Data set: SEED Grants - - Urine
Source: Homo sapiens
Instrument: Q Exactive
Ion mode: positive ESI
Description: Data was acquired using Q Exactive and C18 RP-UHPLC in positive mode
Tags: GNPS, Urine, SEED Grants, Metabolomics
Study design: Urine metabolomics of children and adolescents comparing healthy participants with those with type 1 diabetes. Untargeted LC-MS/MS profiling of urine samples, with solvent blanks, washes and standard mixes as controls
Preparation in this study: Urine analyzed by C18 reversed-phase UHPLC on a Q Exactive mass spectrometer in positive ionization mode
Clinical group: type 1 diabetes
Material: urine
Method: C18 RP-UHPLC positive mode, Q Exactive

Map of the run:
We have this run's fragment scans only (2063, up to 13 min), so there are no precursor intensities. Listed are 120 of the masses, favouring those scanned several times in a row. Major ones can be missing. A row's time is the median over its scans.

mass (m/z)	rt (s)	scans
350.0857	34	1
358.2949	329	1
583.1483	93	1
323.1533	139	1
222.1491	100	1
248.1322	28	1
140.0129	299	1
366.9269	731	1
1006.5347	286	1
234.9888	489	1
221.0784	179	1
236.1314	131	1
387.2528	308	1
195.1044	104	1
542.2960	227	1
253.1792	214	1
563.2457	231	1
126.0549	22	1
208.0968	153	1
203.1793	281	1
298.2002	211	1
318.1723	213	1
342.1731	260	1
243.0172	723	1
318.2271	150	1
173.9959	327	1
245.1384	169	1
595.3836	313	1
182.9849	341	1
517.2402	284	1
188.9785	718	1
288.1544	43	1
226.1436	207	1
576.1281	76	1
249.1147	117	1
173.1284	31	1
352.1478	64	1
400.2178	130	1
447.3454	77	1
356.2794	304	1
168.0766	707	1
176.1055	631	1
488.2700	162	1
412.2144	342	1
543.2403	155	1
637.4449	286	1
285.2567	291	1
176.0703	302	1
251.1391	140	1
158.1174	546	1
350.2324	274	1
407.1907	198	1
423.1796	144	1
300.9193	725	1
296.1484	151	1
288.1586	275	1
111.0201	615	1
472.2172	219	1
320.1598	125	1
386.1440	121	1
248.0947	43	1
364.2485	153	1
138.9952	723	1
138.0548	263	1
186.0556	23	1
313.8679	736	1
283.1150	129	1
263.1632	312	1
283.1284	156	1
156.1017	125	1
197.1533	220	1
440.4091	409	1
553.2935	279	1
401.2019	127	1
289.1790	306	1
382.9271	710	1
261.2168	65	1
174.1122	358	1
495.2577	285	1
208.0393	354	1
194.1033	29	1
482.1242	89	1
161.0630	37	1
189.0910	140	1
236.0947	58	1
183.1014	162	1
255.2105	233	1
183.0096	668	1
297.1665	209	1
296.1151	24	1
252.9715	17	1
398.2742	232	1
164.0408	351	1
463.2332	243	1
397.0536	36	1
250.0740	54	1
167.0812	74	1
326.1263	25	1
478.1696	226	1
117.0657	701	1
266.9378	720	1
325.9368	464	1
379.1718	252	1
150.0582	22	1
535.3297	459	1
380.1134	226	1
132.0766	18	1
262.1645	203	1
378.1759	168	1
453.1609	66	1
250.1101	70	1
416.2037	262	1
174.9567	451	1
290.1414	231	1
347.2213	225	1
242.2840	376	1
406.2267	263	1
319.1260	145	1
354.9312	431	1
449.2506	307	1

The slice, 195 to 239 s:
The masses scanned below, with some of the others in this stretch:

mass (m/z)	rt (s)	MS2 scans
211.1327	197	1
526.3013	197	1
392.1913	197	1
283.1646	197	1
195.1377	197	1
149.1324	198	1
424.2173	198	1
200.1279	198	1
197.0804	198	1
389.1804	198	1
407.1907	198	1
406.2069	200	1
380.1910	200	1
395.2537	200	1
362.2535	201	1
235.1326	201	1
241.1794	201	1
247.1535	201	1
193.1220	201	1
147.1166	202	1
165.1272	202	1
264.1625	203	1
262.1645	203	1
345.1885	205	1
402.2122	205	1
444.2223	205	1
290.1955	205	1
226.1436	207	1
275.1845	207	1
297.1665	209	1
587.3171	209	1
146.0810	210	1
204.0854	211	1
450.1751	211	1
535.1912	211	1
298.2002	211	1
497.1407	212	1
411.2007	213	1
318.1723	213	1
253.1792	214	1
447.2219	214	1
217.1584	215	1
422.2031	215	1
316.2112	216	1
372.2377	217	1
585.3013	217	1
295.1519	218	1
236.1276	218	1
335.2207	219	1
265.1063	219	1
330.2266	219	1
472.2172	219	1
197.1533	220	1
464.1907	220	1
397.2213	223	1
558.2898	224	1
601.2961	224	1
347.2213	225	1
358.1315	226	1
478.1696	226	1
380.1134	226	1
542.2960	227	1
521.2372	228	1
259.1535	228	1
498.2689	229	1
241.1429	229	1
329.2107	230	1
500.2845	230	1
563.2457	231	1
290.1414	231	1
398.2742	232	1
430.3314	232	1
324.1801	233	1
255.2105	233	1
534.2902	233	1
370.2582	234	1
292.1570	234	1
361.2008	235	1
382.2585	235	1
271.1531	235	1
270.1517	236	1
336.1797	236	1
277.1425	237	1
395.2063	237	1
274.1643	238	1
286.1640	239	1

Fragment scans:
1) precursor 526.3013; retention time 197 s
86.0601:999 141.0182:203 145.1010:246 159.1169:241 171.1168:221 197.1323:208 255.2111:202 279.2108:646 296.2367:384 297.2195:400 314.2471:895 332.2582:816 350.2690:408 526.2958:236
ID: Neutral losses: C6H8O6 to 350.2690. C27H44NO9+; most likely C27H43NO9 as [M+H]+. No structure assigned.

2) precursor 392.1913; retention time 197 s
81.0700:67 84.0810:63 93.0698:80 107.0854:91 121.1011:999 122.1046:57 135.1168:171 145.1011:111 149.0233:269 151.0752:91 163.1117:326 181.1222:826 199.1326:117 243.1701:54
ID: C17H30NO9+; most likely C17H26O9 as [M+NH4]+. No structure assigned.

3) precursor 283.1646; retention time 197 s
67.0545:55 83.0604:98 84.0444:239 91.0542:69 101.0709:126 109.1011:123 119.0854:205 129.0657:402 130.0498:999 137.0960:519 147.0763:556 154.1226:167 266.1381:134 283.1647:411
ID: Ion formula C14H23N2O4+; adduct and structure open.

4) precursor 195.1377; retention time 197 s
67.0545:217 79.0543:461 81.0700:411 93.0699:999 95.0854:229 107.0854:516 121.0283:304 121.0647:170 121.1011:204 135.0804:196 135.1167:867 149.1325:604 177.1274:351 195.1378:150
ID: Ion formula C12H19O2+; adduct and structure open.

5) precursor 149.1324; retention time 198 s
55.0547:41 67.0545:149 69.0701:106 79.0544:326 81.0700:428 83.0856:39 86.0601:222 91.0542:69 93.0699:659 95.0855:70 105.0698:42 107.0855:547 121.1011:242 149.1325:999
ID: Ion formula C11H17+; adduct and structure open.

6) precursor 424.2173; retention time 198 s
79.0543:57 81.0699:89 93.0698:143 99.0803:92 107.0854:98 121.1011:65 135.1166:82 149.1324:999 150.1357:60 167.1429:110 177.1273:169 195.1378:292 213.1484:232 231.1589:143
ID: C18H34NO10+; most likely C18H30O10 as [M+NH4]+. No structure assigned.

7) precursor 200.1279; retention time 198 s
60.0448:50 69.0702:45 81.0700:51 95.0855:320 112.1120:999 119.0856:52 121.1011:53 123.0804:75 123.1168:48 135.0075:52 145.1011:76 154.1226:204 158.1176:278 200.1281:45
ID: C10H18NO3+; most likely C10H17NO3 as [M+H]+. No structure assigned. Likely class: Carboxylic acids and derivatives.

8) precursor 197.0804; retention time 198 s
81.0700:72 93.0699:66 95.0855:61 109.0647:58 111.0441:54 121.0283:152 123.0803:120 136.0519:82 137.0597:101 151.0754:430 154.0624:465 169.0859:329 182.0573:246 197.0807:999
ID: Ion formula C10H13O4+; adduct and structure open.

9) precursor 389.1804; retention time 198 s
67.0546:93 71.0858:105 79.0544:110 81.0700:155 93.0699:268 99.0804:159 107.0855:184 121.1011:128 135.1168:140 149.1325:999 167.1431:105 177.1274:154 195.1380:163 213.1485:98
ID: Comes out with scan 6, and the two masses fit one molecule, C18H30O10, as [M+NH4]+ there and [M+H-H2O]+ here. That would make the ion C18H29O9+.

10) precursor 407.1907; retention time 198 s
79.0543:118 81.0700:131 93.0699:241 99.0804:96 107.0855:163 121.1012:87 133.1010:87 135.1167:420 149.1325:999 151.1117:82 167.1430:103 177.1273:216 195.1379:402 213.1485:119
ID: Comes out with scan 6, and together they fit one molecule, C18H30O10, as [M+NH4]+ there and [M+H]+ here. So this ion is probably C18H31O10+.

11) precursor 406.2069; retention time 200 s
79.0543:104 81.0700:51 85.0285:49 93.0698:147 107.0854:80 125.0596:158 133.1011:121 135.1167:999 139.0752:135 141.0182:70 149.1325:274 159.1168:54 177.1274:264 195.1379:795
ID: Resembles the [M+NH4]+ spectrum of 2-[2-[(Z)-pent-2-enyl]-3-[3,4,5-trihydroxy-6-(hydroxymethyl)oxan-2-yl]oxycyclopentyl]acetic acid (CCC=CCC1C(CC(=O)O)CCC1OC1OC(CO)C(O)C(O)C1O, m/z 392.2279); the precursor differs by +O -H2. So [M+NH4]+ of C18H28O9. Most simply CH2 oxidized to a carbonyl, position undetermined. Treat the relationship as a lead only.

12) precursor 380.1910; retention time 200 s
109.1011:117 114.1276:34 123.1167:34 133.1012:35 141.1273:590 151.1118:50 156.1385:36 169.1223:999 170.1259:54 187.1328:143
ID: C16H30NO9+; most likely C16H26O9 as [M+NH4]+. No structure assigned.

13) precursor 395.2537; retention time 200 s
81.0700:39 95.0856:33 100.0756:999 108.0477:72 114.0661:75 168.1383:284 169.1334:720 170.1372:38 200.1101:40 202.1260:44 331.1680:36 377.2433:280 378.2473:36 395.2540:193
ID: Tentative composition C21H35N2O5+.

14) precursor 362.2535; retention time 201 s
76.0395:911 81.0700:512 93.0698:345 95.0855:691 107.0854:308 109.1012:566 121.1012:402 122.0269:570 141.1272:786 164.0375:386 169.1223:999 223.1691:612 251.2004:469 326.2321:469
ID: C18H36NO6+; most likely C18H35NO6 as [M+H]+. No structure assigned.
Possible structures for C18H35NO6 [M+H]+ (probability):
- O=C(O)CNC(=O)CCCCCCCC(O)C(O)CCCCCCO (in silico), p=16%
- something else, p=84%

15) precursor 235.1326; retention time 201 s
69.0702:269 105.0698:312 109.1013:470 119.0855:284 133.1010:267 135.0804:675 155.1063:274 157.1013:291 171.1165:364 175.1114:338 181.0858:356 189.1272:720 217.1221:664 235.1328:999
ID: Ion formula C14H19O3+; adduct and structure open.

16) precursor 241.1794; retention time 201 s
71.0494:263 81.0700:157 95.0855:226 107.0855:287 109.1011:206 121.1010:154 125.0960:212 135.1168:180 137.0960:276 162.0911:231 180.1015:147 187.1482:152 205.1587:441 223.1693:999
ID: Ion formula C14H25O3+; adduct and structure open.

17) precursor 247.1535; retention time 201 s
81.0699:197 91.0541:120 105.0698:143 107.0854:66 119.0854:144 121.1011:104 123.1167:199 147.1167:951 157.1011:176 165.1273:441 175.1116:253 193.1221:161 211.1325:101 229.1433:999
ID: C12H23O5+; most likely C12H22O5 as [M+H]+. No structure assigned.
Possible structures for C12H22O5 [M+H]+ (probability):
- 3-hydroxydodecanedioic acid, O=C(O)CCCCCCCCC(O)CC(=O)O, p=43%
- 6-hydroxydodecanedioic acid, O=C(O)CCCCCC(O)CCCCC(=O)O, p=8%
- 5-hydroxydodecanedioic acid, O=C(O)CCCCCCC(O)CCCC(=O)O, p=5%
- something else, p=44%

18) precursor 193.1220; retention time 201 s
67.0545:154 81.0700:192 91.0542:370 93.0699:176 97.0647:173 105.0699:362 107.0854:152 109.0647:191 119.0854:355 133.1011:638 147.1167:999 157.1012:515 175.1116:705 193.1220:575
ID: Ion formula C12H17O2+; adduct and structure open.

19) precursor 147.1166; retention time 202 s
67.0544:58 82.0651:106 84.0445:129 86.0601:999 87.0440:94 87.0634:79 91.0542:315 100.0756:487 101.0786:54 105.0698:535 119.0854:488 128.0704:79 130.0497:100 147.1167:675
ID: Neutral losses: C2H4 to 119.0854, C3H6 to 105.0698, C4H8 to 91.0542. Ion formula C11H15+; adduct and structure open. Possibly formed in the source.

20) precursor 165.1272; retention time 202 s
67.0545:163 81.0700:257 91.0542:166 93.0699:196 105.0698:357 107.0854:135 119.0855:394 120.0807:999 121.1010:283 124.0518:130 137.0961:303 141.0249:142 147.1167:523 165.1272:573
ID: Neutral losses: H2O to 147.1167, C2H4 to 137.0961, C2H6O to 119.0855. Low-mass fragments fit 147.1167 C11H15+, 137.0961 C9H13O+, 120.0807 C8H10N+, 119.0855 C9H11+, 105.0698 C8H9+.

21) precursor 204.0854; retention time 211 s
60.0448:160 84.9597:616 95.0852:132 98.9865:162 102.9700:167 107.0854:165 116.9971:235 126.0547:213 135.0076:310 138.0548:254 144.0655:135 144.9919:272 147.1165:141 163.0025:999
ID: Neutral losses: C2H4O2 to 144.0655. Tentative composition C8H14NO5+. Much of the strong signal is not assigned to this ion.

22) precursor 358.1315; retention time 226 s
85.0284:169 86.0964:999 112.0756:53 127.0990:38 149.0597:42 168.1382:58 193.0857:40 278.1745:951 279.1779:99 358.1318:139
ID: C16H24NO6S+; most likely C16H23NO6S as [M+H]+. No structure assigned.
Possible structures for C16H23NO6S [M+H]+ (probability):
- Desmethyltetrahydropiperine sulfate, O=C(CCCCc1ccc(O)c(OS(=O)(=O)O)c1)N1CCCCC1, p=42%
- O=C(CCCCc1ccc(OS(=O)(=O)O)c(O)c1)N1CCCCC1 (in silico), p=7%
- something else, p=51%

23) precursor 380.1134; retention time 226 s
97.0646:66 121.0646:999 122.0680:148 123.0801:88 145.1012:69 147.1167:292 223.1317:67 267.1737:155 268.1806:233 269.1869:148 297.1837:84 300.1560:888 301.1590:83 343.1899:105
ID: Appears at about the same time as scan 22, and together they fit one molecule, C16H23NO6S, as [M+H]+ there and [M+Na]+ here. So this ion is probably C16H23NNaO6S+.

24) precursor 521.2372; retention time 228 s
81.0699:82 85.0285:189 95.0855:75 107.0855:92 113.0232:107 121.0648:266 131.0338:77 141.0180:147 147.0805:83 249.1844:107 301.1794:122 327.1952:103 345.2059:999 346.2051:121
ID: C27H37O10+; most likely C27H36O10 as [M+H]+. No structure assigned. Likely class: Steroids and steroid derivatives.
Possible structures for C27H36O10 [M+H]+ (probability):
- CC12CCC(=O)C=C1CCC1C2C(=O)CC2(C)C(C(=O)COC3OC(C(=O)O)C(O)C(O)C3O)CCC12 (in silico), p=9%
- CC12CCC(=O)C=C1C(=O)CC1C2CCC2(C)C(C(=O)COC3OC(C(=O)O)C(O)C(O)C3O)CCC12, p=3%
- CC12CCC(=O)C=C1CCC1C2C(=O)CC2(C)C(C(=O)COC(=O)C(O)C(O)C(O)C(O)C=O)CCC12 (in silico), p=3%
- something else, p=85%

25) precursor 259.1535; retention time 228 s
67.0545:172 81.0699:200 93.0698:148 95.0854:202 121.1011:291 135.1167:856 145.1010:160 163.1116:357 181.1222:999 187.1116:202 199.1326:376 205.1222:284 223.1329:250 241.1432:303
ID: C13H23O5+; most likely C13H22O5 as [M+H]+. No structure assigned.
Possible structures for C13H22O5 [M+H]+ (probability):
- 7-[(2R,5R)-5-(carboxymethyl)oxolan-2-yl]heptanoic acid, O=C(O)CCCCCCC1CCC(CC(=O)O)O1, p=38%
- something else, p=62%

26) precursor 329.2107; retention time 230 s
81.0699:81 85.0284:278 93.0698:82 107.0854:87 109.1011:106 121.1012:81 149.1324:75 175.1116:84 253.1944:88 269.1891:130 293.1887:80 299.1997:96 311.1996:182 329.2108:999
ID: Ion formula C21H29O3+; adduct and structure open.

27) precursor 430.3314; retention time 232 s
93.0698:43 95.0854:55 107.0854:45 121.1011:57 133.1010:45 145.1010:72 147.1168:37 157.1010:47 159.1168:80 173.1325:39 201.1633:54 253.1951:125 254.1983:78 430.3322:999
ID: Ion formula C27H44NO3+; adduct and structure open.

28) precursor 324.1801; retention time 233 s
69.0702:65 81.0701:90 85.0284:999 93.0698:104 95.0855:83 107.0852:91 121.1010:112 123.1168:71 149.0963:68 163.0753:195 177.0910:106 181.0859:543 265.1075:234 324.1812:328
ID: Neutral losses: C3H9N to 265.1075, C8H13NO5 to 121.1010. Low-mass fragments fit 121.1010 C9H13+, 107.0852 C8H11+, 93.0698 C7H9+, 85.0284 C4H5O2+, 81.0701 C6H9+. Ranked ion formulas (unconfirmed): C17H26NO5+ 0.82.

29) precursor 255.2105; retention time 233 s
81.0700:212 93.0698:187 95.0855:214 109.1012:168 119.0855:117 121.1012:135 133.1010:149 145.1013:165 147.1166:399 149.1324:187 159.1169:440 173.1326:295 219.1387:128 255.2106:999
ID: Ion formula C19H27+; adduct and structure open. Likely class: Steroids and steroid derivatives.

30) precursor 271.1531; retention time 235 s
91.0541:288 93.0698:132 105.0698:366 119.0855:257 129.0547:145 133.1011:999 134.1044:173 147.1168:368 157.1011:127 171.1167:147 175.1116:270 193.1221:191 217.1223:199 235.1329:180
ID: Ion formula C14H23O5+; adduct and structure open.

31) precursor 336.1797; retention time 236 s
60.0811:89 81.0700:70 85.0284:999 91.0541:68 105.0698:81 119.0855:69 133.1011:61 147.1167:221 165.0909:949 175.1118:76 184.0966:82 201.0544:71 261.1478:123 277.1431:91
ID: Ion formula C18H26NO5+; adduct and structure open. Likely class: Carboxylic acids and derivatives.

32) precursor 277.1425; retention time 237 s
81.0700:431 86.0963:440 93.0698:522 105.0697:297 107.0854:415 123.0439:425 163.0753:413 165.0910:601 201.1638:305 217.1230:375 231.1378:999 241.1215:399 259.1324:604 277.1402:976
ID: Neutral losses: H2O to 259.1324, 2 H2O to 241.1215, CH2O2 to 231.1378. Low-mass fragments fit 123.0439 C7H7O2+, 107.0854 C8H11+, 93.0698 C7H9+, 86.0963 C5H12N+, 81.0700 C6H9+.

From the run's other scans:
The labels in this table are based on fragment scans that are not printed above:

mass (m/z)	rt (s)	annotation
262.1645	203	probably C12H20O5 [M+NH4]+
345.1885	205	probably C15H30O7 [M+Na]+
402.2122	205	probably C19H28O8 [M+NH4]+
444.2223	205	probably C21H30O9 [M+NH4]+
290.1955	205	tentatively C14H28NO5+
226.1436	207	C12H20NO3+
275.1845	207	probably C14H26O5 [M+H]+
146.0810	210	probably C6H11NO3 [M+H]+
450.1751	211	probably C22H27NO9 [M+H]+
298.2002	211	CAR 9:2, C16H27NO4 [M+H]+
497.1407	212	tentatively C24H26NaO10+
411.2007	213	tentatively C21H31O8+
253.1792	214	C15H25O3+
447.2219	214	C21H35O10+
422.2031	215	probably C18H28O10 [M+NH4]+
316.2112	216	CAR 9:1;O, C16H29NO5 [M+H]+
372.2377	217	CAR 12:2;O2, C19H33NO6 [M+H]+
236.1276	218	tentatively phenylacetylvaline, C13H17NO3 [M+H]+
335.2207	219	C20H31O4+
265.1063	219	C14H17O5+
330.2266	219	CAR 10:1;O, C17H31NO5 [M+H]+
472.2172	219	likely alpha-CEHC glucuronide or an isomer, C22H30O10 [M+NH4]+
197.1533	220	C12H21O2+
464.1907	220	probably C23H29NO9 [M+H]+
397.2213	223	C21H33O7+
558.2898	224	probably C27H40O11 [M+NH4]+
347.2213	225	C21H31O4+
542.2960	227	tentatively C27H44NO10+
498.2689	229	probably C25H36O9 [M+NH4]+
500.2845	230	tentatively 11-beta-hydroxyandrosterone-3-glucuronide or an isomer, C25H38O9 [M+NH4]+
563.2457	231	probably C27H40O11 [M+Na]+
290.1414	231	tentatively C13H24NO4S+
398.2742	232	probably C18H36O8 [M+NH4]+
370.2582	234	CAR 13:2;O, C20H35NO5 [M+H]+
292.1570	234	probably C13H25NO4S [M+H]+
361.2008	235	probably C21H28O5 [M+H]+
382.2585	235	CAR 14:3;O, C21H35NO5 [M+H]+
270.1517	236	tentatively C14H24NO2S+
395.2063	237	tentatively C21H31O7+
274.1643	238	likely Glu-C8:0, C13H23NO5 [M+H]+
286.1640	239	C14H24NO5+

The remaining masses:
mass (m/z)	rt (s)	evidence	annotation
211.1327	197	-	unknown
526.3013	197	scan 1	probably C27H43NO9 [M+H]+
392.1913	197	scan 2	probably C17H26O9 [M+NH4]+
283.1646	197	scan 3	C14H23N2O4+
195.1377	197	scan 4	C12H19O2+
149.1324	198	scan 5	C11H17+
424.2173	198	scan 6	probably C18H30O10 [M+NH4]+
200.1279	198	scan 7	probably C10H17NO3 [M+H]+
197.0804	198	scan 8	C10H13O4+
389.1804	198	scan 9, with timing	probably [M+H-H2O]+ of the molecule that gives 424.2173 (C18H30O10)
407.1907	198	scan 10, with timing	probably [M+H]+ of the molecule that gives 424.2173 (C18H30O10)
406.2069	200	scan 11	probably C18H28O9 [M+NH4]+
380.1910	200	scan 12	probably C16H26O9 [M+NH4]+
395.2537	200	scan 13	tentatively C21H35N2O5+
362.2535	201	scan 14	probably C18H35NO6 [M+H]+
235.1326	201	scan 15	C14H19O3+
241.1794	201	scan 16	C14H25O3+
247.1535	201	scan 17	probably C12H22O5 [M+H]+
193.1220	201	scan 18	C12H17O2+
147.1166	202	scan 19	probably C11H15+
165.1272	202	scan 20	unknown
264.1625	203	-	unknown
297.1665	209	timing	probably [M+Na]+ of the molecule that gives 275.1845 (C14H26O5)
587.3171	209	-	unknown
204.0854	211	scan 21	tentatively C8H14NO5+ (the spectrum may be mixed)
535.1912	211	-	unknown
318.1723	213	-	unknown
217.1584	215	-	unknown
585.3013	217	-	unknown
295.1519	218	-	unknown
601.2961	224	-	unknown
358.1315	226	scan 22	probably C16H23NO6S [M+H]+
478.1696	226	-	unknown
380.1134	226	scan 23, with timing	probably [M+Na]+ of the molecule that gives 358.1315 (C16H23NO6S)
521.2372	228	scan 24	probably C27H36O10 [M+H]+
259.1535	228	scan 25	probably C13H22O5 [M+H]+
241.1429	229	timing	probably [M+H-H2O]+ of the molecule that gives 259.1535 (C13H22O5)
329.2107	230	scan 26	C21H29O3+
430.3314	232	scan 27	C27H44NO3+
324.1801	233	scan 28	unknown
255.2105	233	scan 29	C19H27+
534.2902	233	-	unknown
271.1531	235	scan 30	C14H23O5+
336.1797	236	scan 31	C18H26NO5+
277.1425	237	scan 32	unknown

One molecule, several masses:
- At 198 s, 3 masses probably come from one molecule, C18H30O10: 424.2173 [M+NH4]+, 407.1907 [M+H]+ and 389.1804 [M+H-H2O]+.
- At 207 s, 2 masses probably come from one molecule, C14H26O5: 275.1845 [M+H]+ and 297.1665 [M+Na]+.
- At 226 s, 2 masses probably come from one molecule, C16H23NO6S: 358.1315 [M+H]+ and 380.1134 [M+Na]+.
- At 228 s, 2 masses probably come from one molecule, C13H22O5: 259.1535 [M+H]+ and 241.1429 [M+H-H2O]+.